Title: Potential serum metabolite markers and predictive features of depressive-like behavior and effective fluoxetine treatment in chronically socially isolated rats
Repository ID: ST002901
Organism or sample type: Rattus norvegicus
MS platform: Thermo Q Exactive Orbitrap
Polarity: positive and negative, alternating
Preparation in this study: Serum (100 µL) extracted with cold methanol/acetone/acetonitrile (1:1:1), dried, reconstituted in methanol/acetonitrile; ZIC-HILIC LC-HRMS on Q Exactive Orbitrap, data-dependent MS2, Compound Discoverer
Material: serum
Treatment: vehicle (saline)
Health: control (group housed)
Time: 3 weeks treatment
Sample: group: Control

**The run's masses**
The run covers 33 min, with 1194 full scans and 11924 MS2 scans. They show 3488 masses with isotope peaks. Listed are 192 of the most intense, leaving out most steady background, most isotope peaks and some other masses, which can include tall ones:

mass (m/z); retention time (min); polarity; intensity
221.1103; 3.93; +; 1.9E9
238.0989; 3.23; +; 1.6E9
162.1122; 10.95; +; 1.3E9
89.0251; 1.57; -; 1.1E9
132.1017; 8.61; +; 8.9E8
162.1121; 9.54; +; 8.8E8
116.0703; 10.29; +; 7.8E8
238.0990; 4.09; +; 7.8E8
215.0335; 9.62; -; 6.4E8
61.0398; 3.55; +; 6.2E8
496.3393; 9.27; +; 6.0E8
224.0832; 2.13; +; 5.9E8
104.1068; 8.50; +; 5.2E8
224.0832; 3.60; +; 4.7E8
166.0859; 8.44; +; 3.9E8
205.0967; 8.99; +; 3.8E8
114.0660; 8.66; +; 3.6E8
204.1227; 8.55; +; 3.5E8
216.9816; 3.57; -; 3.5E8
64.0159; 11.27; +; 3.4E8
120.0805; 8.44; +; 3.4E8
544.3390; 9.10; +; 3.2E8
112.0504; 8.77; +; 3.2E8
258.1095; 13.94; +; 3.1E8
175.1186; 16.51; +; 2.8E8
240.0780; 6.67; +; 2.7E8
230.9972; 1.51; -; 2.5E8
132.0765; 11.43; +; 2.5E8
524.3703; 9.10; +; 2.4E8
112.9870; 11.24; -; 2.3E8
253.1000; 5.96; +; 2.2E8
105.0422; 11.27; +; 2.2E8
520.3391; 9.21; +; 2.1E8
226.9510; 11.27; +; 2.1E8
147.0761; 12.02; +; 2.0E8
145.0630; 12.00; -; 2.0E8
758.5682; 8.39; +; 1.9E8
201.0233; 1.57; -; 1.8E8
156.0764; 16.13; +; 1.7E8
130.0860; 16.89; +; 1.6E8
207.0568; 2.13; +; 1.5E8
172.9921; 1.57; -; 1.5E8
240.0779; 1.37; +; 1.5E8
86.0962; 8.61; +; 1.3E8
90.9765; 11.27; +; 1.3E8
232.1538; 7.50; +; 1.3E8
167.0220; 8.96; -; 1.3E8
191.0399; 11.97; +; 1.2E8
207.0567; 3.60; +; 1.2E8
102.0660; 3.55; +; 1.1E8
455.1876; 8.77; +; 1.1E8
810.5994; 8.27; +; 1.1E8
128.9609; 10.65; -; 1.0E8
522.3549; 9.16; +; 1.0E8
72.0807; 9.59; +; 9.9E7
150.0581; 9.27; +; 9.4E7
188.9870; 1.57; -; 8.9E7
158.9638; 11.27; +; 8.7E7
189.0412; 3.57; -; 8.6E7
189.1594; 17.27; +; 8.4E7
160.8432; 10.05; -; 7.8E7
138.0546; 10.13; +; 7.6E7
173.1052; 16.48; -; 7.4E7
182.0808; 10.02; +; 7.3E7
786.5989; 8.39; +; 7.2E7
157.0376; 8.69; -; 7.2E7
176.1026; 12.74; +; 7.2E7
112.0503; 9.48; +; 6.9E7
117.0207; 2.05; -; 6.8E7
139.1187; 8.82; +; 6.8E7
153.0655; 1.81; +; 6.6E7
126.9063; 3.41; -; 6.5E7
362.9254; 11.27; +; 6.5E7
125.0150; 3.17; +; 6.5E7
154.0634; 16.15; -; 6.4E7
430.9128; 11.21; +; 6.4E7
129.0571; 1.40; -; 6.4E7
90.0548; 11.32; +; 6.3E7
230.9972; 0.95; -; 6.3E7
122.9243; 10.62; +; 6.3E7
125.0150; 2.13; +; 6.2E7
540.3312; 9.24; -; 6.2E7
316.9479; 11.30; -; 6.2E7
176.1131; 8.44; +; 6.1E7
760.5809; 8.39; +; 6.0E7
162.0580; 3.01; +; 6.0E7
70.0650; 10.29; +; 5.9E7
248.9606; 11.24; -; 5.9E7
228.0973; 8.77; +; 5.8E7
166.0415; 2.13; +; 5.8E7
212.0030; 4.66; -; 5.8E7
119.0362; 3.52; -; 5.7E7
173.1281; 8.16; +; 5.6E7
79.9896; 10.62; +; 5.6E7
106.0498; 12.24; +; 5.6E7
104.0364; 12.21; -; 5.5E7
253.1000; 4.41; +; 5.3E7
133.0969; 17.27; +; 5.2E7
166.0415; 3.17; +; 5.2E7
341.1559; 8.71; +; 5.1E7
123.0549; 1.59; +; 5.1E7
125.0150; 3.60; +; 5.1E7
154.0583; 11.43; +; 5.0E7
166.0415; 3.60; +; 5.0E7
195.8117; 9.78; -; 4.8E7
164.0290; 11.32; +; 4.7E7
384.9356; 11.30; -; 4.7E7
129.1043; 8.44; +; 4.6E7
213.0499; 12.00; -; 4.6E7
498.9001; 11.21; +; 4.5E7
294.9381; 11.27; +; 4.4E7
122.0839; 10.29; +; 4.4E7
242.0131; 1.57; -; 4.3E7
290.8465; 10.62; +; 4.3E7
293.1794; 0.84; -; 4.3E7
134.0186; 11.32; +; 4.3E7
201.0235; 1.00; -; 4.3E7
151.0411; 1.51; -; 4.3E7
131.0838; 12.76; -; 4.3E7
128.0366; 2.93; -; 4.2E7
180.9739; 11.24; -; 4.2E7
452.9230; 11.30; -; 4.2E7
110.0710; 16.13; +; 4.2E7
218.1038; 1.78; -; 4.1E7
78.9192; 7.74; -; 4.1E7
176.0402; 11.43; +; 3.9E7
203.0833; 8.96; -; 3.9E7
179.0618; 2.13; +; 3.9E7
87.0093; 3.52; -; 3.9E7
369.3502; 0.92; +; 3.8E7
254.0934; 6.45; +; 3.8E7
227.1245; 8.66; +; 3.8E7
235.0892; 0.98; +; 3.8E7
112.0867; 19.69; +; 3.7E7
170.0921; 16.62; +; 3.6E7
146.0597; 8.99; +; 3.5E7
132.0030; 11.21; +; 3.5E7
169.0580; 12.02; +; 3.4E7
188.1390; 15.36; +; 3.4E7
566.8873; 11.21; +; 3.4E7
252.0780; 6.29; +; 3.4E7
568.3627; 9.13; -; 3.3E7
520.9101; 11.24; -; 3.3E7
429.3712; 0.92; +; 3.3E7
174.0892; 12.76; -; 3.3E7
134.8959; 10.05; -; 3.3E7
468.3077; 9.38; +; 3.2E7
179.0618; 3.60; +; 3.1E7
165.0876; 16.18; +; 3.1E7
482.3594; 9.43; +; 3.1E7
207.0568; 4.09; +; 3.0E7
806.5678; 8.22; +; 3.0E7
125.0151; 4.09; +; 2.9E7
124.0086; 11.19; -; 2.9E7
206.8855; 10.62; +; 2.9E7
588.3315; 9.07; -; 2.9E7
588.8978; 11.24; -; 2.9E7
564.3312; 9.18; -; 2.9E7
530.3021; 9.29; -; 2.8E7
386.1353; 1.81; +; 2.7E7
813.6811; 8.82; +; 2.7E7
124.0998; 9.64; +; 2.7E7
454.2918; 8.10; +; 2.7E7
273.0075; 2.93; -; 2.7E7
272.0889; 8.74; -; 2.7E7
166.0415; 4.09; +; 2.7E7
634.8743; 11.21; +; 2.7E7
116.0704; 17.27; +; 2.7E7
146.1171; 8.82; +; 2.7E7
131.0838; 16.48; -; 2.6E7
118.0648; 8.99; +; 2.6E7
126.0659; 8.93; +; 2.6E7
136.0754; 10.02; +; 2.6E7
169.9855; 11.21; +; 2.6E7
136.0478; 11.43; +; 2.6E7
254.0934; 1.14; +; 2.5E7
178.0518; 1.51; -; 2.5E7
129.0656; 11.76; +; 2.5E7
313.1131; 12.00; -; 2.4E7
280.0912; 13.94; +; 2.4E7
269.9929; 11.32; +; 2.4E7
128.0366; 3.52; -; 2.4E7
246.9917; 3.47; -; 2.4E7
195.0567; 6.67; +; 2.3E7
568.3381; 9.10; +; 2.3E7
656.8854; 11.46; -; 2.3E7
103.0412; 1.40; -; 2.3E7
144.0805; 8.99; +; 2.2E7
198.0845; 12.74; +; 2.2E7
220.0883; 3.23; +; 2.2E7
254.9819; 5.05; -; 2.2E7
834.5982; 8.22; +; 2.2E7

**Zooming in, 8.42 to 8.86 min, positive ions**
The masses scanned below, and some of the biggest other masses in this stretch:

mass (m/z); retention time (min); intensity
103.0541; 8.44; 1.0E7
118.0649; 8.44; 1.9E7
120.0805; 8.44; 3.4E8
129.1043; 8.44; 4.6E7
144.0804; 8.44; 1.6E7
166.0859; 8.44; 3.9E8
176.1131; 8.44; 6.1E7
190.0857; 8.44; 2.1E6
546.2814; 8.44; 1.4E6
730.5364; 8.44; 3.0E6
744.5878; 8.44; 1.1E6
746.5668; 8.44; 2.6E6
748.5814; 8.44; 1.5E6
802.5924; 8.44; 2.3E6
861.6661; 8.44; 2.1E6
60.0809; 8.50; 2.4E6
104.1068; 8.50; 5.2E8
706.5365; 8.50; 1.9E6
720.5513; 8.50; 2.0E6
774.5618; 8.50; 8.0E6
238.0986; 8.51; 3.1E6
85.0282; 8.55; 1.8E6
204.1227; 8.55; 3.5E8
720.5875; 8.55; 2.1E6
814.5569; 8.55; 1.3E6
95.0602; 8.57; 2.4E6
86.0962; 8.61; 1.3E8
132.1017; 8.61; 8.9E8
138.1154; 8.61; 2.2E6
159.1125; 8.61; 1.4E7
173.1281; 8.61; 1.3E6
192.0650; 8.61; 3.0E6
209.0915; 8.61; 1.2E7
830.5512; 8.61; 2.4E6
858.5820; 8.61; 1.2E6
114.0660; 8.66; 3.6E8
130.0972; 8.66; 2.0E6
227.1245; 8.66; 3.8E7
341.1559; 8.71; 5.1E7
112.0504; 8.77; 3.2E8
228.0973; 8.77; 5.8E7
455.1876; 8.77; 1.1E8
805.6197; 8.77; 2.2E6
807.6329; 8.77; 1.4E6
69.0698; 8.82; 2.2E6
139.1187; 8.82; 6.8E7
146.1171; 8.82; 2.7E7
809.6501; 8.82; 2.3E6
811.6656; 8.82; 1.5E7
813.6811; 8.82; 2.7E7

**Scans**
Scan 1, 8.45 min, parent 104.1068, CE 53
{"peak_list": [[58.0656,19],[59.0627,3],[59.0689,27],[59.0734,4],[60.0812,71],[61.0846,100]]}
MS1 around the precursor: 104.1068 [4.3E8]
Losses from the precursor: C2H6O to 58.0656. Choline, C[N+](C)(C)CCO; C5H14NO, [M]+. No standard was run. Some main peaks are unassigned, so the spectrum may be mixed.

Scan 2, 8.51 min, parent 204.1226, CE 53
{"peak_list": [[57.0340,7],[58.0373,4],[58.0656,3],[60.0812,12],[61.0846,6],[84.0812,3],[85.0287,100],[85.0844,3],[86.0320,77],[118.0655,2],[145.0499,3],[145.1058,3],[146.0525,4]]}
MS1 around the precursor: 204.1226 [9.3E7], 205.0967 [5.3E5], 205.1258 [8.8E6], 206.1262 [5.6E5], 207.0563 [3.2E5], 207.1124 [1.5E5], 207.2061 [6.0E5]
The ion is C9H18NO4+. Class: Fatty Acyls.

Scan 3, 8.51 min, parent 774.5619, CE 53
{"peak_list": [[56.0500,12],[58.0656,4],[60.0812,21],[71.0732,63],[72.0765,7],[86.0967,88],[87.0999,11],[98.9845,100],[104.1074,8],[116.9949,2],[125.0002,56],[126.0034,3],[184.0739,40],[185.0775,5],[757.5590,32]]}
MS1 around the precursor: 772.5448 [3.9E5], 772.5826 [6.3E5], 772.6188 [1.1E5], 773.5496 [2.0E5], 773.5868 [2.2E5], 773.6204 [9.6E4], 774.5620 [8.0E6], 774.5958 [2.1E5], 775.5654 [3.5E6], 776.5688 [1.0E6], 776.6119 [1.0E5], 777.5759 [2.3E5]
A weak lead: PC 34:2;O, C42H80NO9P, [M+H]+.

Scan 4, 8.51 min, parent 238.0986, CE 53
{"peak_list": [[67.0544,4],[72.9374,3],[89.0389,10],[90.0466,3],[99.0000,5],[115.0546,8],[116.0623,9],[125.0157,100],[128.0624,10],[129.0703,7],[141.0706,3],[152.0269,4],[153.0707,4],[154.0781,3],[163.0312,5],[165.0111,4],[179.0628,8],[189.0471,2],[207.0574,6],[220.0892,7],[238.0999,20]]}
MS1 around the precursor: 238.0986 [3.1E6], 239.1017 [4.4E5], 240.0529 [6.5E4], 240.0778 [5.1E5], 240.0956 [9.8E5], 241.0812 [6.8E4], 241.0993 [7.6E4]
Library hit: Ketamine; C13H16ClNO; [M+H]+; CNC1(c2ccccc2Cl)CCCCC1=O.

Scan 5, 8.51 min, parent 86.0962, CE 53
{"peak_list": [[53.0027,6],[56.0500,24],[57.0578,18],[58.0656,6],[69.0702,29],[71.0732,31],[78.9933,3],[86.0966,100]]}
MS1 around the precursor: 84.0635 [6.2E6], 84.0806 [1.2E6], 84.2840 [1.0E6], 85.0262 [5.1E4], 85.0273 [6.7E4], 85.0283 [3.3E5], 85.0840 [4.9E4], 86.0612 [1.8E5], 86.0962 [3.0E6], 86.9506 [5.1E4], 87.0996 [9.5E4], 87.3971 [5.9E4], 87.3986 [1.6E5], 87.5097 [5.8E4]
The ion is C5H12N+.

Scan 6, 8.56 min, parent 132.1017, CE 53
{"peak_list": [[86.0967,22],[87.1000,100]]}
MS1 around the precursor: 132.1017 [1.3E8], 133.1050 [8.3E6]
Losses from the precursor: CH2O2 to 86.0967. The ion is C6H14NO2+. Some main peaks are unassigned, so the spectrum may be mixed.

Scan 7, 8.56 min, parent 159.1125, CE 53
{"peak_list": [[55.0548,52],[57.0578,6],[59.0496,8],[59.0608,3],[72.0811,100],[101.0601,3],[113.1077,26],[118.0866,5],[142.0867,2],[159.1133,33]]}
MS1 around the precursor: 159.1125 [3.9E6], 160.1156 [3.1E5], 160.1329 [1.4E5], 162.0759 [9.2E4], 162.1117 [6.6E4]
Ion C7H15N2O2+, likely [M+H]+ of C7H14N2O2; structure open.
Ranked candidates for C7H14N2O2 [M+H]+: C=C(N)NC(C(=O)O)C(C)C (in silico) 0.22; something else 0.78

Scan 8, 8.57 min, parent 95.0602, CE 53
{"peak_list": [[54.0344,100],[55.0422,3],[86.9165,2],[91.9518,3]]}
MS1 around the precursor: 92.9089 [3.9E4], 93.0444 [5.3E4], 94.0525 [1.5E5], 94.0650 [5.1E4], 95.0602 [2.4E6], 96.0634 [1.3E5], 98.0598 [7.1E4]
The ion is C5H7N2+.

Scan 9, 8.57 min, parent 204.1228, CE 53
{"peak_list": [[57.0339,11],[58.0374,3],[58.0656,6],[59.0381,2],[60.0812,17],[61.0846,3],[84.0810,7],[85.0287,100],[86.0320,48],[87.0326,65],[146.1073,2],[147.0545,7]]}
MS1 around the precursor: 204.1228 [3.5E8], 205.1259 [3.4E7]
The ion is C9H18NO4+.

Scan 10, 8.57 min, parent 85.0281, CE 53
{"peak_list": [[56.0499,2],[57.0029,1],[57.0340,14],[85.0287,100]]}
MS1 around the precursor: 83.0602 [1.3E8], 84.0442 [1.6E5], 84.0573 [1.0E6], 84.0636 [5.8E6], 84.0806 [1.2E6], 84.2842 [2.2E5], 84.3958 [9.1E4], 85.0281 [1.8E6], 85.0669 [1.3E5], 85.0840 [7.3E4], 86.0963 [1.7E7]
Elutes with scan 2, which has this ion among its fragments, so it may be a piece broken off in the ion source. Without that clue: The ion is C4H5O2+. Possibly formed in the source.

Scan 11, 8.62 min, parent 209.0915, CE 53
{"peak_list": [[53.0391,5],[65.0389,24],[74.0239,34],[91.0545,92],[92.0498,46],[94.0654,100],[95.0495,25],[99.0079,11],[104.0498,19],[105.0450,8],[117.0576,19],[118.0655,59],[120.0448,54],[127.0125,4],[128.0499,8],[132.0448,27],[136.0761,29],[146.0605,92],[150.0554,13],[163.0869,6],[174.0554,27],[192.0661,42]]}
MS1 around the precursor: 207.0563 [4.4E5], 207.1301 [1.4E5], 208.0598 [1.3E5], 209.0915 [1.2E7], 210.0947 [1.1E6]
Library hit: Kynurenine; C10H12N2O3; [M+H]+; Nc1ccccc1C(=O)CC(N)C(=O)O. Stereochemistry is not determined. (Organic oxygen compounds > Organooxygen compounds)

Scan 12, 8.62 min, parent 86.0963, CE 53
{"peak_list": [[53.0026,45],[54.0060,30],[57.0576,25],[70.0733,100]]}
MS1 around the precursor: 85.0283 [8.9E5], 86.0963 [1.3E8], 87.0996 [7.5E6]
Appears at about the same time as scan 6, which has this ion among its fragments, so it may be a piece broken off in the ion source. Without that clue: Ion formula probably C5H12N+. A better scan would help confirm this. Some main peaks are unassigned, so the spectrum may be mixed.

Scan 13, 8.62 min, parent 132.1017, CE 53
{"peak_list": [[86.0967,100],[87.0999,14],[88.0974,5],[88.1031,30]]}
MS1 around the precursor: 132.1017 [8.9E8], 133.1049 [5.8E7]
Losses from the precursor: CH2O2 to 86.0967. Ion C6H14NO2+, likely [M+H]+ of C6H13NO2; structure open. Class: Carboxylic acids and derivatives.
Ranked candidates for C6H13NO2 [M+H]+: Leucine, CC(C)CC(N)C(=O)O 0.27; Isoleucine, CCC(C)C(N)C(=O)O 0.05; something else 0.68

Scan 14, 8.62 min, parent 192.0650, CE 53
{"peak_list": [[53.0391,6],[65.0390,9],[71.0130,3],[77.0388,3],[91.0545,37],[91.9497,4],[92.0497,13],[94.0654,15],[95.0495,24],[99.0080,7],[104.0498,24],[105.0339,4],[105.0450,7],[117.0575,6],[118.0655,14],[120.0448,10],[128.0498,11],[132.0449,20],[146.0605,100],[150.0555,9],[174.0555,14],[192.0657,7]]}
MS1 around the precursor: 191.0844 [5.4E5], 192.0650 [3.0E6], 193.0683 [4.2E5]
Comes out with scan 11, and together they fit one molecule, C10H12N2O3, as [M+H]+ there and [M+H-NH3]+ here. That would make the ion C10H10NO3+.

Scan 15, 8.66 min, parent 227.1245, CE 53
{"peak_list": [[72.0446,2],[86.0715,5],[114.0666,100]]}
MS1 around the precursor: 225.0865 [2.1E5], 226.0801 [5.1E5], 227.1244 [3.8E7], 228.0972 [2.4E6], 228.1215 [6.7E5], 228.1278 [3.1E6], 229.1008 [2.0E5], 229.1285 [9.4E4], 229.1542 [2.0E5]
The ion is C8H15N6O2+.

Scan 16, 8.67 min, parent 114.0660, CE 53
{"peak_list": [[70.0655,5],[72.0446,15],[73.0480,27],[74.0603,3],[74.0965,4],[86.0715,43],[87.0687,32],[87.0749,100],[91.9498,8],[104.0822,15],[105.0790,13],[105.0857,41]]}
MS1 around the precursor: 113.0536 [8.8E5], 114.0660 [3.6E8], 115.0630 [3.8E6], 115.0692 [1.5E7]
Losses from the precursor: CO to 86.0715. The ion is C4H8N3O+. A better scan would help confirm this. Some main peaks are unassigned, so the spectrum may be mixed.

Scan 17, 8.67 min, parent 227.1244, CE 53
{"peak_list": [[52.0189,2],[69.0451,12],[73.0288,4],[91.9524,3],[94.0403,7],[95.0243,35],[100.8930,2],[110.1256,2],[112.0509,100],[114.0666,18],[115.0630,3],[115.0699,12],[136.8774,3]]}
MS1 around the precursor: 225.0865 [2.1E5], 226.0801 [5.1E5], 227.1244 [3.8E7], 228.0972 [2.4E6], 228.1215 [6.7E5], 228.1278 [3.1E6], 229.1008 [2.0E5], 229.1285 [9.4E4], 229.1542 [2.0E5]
The ion is C8H15N6O2+. A better scan would help confirm this.

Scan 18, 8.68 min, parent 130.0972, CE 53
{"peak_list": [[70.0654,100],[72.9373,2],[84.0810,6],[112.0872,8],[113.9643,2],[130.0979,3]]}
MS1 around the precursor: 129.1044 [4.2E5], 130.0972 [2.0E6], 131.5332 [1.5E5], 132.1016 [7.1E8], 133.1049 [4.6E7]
Ion C5H12N3O+, likely [M+H]+ of C5H11N3O; structure open.
Ranked candidates for C5H11N3O [M+H]+: 4-guanidinobutanal, N=C(N)NCCCC=O 0.30; 2-hydroxypyrrolidine-1-carboximidamide, N=C(N)N1CCCC1O 0.15; something else 0.55

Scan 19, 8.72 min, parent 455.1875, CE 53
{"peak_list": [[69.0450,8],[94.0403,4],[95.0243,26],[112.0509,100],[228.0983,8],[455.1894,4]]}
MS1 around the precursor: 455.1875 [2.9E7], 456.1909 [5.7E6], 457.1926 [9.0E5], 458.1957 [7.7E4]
The ion is C18H27N6O8+.

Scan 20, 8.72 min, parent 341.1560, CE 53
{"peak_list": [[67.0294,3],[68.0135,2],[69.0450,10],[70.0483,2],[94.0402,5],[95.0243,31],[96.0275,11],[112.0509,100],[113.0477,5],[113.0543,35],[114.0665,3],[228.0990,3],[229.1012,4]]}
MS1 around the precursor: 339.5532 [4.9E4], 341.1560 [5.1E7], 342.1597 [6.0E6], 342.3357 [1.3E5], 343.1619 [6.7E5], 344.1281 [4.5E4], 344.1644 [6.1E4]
No formula scored well. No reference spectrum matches.

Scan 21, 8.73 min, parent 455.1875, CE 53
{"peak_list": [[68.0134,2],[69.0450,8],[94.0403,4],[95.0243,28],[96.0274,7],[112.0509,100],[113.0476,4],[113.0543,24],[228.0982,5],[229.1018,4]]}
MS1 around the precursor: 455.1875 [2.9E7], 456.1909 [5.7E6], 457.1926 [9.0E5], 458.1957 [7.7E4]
The ion is C18H27N6O8+. Class: Pyrimidine nucleosides.

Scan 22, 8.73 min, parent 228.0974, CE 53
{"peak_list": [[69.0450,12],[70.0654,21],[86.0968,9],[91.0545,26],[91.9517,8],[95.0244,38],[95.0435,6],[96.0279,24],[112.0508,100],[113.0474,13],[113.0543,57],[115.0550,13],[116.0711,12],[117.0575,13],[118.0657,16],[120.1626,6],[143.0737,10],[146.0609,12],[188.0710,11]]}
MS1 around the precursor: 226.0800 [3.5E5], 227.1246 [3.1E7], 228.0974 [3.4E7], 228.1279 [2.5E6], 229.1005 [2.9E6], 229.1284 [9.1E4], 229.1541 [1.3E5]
[M+H]+ of C9H13N3O4; best candidate, uncertain: Deoxycytidine, N=c1ccn(C2CC(O)C(CO)O2)c(O)n1.
Ranked candidates for C9H13N3O4 [M+H]+: Deoxycytidine, N=c1ccn(C2CC(O)C(CO)O2)c(O)n1 0.58; Pentopyranine-C, N=c1ccn(C2OCC(O)CC2O)c(O)n1 0.04; CC1OC(n2ccc(N)nc2=O)C(O)C1O 0.04; something else 0.34

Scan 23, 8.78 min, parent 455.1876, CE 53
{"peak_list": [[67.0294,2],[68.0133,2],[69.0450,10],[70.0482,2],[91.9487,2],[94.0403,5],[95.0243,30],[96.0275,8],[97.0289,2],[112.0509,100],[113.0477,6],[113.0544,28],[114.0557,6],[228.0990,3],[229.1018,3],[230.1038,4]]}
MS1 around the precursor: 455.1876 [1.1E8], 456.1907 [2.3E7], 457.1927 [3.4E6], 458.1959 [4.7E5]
Comes out with scan 22, and together they fit one molecule, C9H13N3O4, as [M+H]+ there and [2M+H]+ here. That would make the ion C18H27N6O8+.

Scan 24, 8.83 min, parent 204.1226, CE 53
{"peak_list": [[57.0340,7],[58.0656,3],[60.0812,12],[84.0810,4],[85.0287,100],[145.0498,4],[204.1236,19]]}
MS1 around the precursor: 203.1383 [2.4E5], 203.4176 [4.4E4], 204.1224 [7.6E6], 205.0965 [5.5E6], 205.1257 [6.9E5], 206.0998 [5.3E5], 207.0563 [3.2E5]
C9H17NO4, seen as [M+H]+. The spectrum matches Acetylcarnitine, CC(=O)OC(CC(=O)[O-])C[N+](C)(C)C (MSI level 2).

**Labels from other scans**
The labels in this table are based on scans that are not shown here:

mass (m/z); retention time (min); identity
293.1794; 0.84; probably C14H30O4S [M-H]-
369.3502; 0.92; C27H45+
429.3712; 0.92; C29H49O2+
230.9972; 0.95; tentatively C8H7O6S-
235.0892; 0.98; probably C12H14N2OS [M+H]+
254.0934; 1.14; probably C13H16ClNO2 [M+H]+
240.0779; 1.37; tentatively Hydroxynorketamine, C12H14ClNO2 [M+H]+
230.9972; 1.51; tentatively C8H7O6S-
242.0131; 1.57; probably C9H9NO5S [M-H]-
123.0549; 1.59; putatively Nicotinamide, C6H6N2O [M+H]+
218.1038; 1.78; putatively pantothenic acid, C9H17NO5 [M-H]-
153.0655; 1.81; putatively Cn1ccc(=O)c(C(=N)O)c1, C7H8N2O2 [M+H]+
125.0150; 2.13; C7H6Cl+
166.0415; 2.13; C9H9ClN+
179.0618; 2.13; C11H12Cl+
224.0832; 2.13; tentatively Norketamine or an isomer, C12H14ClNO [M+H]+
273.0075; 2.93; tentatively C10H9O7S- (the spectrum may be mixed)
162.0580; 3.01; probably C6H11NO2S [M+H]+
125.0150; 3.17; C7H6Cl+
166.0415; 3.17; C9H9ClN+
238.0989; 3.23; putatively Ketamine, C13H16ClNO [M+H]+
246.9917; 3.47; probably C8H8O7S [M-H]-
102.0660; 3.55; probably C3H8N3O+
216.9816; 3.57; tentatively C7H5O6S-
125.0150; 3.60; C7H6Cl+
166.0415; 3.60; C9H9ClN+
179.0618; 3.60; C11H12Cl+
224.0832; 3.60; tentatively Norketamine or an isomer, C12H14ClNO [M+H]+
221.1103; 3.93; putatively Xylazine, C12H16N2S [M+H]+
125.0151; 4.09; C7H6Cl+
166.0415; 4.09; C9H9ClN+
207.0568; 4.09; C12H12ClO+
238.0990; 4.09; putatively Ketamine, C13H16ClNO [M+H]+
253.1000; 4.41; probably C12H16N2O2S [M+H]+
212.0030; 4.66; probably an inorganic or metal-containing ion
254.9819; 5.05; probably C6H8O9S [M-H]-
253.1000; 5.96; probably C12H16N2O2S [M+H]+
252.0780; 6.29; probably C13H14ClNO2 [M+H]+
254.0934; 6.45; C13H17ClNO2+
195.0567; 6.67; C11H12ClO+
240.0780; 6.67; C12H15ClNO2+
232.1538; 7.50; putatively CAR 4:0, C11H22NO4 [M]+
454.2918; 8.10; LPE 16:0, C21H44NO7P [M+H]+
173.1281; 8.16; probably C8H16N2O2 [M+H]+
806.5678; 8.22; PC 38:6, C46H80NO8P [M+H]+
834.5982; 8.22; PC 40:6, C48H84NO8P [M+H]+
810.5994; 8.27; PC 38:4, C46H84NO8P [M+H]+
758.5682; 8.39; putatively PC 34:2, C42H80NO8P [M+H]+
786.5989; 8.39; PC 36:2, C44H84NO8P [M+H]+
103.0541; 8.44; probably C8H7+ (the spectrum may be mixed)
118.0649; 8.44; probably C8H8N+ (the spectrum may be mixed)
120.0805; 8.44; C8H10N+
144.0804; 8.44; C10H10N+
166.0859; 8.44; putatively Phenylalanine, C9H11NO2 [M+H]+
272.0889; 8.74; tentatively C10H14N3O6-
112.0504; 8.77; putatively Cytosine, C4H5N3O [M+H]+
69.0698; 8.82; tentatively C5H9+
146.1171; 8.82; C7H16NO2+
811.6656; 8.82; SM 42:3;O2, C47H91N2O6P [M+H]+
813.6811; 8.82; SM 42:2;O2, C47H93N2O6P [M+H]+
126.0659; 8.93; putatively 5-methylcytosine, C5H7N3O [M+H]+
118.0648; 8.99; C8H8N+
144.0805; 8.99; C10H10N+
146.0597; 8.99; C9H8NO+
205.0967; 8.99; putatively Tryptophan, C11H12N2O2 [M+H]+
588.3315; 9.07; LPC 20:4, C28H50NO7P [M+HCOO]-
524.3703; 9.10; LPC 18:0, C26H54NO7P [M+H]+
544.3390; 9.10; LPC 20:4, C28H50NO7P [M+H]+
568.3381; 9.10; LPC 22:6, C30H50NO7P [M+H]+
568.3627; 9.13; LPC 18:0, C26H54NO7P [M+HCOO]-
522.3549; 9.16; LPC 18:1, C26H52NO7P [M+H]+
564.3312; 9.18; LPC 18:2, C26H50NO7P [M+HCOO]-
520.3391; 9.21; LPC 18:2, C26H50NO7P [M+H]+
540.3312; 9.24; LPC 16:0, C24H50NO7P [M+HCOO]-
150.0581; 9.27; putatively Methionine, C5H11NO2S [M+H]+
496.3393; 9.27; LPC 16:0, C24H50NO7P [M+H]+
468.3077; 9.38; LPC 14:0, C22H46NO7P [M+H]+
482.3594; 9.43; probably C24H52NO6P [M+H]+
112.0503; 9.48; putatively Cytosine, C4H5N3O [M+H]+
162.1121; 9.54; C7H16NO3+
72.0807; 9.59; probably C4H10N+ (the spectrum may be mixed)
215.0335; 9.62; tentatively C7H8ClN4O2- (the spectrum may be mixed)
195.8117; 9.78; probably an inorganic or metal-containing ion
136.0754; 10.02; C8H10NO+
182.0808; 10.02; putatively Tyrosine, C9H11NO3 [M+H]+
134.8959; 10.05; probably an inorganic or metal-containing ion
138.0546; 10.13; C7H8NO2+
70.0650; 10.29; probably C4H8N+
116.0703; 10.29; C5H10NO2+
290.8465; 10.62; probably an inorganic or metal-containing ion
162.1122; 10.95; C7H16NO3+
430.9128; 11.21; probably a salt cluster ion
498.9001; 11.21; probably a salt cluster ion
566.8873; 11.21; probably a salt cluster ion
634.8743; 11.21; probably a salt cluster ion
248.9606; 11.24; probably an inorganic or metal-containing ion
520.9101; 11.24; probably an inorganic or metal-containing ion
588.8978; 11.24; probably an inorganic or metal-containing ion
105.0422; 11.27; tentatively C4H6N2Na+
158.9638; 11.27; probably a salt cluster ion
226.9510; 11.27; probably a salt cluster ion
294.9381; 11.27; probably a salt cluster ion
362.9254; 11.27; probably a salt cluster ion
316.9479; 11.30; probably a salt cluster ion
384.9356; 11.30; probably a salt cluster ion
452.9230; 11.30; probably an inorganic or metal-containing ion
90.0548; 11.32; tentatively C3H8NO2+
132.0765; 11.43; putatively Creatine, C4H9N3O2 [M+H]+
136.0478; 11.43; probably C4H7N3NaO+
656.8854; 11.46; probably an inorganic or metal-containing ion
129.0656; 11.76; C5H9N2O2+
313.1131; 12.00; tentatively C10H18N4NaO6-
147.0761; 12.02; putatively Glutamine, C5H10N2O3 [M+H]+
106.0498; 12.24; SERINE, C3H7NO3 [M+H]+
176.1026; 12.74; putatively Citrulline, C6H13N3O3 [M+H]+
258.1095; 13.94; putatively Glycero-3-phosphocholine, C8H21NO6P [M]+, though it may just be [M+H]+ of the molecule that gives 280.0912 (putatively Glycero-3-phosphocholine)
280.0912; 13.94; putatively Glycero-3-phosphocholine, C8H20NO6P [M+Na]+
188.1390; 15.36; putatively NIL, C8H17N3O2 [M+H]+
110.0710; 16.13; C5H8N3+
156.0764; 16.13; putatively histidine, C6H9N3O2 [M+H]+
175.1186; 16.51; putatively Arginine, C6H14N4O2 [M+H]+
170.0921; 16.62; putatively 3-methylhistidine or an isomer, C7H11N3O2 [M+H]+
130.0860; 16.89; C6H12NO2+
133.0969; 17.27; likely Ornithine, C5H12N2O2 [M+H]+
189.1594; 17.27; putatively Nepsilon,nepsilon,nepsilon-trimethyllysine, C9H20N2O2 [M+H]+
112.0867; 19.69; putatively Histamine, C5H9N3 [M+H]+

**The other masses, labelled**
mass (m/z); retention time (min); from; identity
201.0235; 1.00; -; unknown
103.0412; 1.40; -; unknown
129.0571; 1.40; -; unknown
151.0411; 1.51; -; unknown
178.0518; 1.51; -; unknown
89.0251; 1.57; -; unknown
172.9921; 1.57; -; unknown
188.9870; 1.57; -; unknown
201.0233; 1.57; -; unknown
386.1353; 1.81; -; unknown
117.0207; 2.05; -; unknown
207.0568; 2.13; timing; probably [M+H-NH3]+ of the molecule that gives 224.0832 (tentatively Norketamine or an isomer)
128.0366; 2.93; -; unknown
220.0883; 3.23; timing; probably [M+H-H2O]+ of the molecule that gives 238.0989 (putatively Ketamine)
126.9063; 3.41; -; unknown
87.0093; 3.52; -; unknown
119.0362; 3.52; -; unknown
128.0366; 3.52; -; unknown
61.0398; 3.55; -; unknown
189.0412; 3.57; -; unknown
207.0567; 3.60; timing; probably [M+H-NH3]+ of the molecule that gives 224.0832 (tentatively Norketamine or an isomer)
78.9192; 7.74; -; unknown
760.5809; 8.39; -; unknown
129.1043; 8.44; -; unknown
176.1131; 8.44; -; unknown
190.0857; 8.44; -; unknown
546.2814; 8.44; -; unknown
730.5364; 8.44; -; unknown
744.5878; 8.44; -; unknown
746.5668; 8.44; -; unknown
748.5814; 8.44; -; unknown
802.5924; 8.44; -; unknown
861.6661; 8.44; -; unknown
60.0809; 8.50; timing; probably an in-source fragment of the molecule that gives 104.1068 (likely Choline)
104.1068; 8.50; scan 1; likely Choline, C5H14NO [M]+ (the spectrum may be mixed)
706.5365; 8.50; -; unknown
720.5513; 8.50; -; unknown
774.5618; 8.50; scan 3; tentatively PC 34:2;O, C42H80NO9P [M+H]+
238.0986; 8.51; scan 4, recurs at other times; putatively Ketamine, C13H16ClNO [M+H]+ (perhaps background, or a peak's tail)
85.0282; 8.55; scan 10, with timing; C4H5O2+, probably an in-source fragment of the molecule that gives 204.1227 (putatively Acetylcarnitine)
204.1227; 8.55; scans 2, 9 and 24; putatively Acetylcarnitine, C9H17NO4 [M+H]+
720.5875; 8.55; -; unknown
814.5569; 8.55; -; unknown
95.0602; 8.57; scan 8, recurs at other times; C5H7N2+ (perhaps background, or a peak's tail)
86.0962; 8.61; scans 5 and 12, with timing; C5H12N+, probably an in-source fragment of the molecule that gives 132.1017 (C6H13NO2)
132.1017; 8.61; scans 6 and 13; probably C6H13NO2 [M+H]+
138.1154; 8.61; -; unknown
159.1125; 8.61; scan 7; probably C7H14N2O2 [M+H]+
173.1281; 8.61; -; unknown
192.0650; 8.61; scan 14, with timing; probably [M+H-NH3]+ of the molecule that gives 209.0915 (putatively Kynurenine)
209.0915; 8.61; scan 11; putatively Kynurenine, C10H12N2O3 [M+H]+
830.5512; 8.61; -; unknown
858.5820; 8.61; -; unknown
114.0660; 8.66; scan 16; probably C4H8N3O+ (the spectrum may be mixed)
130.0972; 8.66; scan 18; probably C5H11N3O [M+H]+
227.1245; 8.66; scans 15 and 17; C8H15N6O2+
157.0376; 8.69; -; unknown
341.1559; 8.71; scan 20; unknown
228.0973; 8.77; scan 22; tentatively Deoxycytidine, C9H13N3O4 [M+H]+
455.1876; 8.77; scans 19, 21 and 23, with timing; probably [2M+H]+ of the molecule that gives 228.0973 (tentatively Deoxycytidine)
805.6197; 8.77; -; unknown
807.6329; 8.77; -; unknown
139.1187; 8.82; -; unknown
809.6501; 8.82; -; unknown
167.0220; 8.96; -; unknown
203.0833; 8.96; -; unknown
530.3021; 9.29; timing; probably [M+Cl]- of the molecule that gives 540.3312 (LPC 16:0)
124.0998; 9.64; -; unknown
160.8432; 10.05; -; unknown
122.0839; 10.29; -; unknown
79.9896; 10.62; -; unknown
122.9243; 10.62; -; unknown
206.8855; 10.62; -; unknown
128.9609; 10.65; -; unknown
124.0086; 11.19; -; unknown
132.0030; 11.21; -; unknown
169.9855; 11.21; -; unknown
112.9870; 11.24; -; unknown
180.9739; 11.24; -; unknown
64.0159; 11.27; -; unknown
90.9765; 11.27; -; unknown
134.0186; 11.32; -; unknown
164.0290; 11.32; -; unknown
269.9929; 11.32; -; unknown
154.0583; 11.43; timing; probably [M+Na]+ of the molecule that gives 132.0765 (putatively Creatine)
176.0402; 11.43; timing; probably [M+2Na-H]+ of the molecule that gives 132.0765 (putatively Creatine)
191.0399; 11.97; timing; probably [M+2Na-H]+ of the molecule that gives 147.0761 (putatively Glutamine)
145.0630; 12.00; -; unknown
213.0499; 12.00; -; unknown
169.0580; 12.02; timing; probably [M+Na]+ of the molecule that gives 147.0761 (putatively Glutamine)
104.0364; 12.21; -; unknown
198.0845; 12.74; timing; probably [M+Na]+ of the molecule that gives 176.1026 (putatively Citrulline)
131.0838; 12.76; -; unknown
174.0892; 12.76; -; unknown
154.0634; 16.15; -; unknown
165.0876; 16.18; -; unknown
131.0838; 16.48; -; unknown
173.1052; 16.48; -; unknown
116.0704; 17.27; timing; probably [M+H-NH3]+ of the molecule that gives 133.0969 (likely Ornithine)

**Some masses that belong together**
- At 2.13 min, 2 masses probably come from one molecule, tentatively Norketamine or an isomer (C12H14ClNO): 224.0832 [M+H]+ and 207.0568 [M+H-NH3]+.
- At 3.23 min, 2 masses probably come from one molecule, putatively Ketamine (C13H16ClNO): 238.0989 [M+H]+ and 220.0883 [M+H-H2O]+.
- At 3.60 min, 2 masses probably come from one molecule, tentatively Norketamine or an isomer (C12H14ClNO): 224.0832 [M+H]+ and 207.0567 [M+H-NH3]+.
- At 8.50 min, 2 masses probably come from one molecule, likely Choline (C5H14NO): 104.1068 [M]+ and 60.0809 fragment.
- At 8.55 min, 2 masses probably come from one molecule, putatively Acetylcarnitine (C9H17NO4): 204.1227 [M+H]+ and 85.0282 fragment.
- At 8.61 min, 2 masses probably come from one molecule, putatively Kynurenine (C10H12N2O3): 209.0915 [M+H]+ and 192.0650 [M+H-NH3]+.
- At 8.61 min, 2 masses probably come from one molecule, C6H13NO2: 132.1017 [M+H]+ and 86.0962 fragment.
- At 8.77 min, 2 masses probably come from one molecule, tentatively Deoxycytidine (C9H13N3O4): 228.0973 [M+H]+ and 455.1876 [2M+H]+.
- At 9.24 min, 2 masses probably come from one molecule, LPC 16:0 (C24H50NO7P): 540.3312 [M+HCOO]- and 530.3021 [M+Cl]-.
- At 11.43 min, 3 masses probably come from one molecule, putatively Creatine (C4H9N3O2): 132.0765 [M+H]+, 154.0583 [M+Na]+ and 176.0402 [M+2Na-H]+.
- At 12.02 min, 3 masses probably come from one molecule, putatively Glutamine (C5H10N2O3): 147.0761 [M+H]+, 169.0580 [M+Na]+ and 191.0399 [M+2Na-H]+.
- At 12.74 min, 2 masses probably come from one molecule, putatively Citrulline (C6H13N3O3): 176.1026 [M+H]+ and 198.0845 [M+Na]+.
- At 17.27 min, 2 masses probably come from one molecule, likely Ornithine (C5H12N2O2): 133.0969 [M+H]+ and 116.0704 [M+H-NH3]+.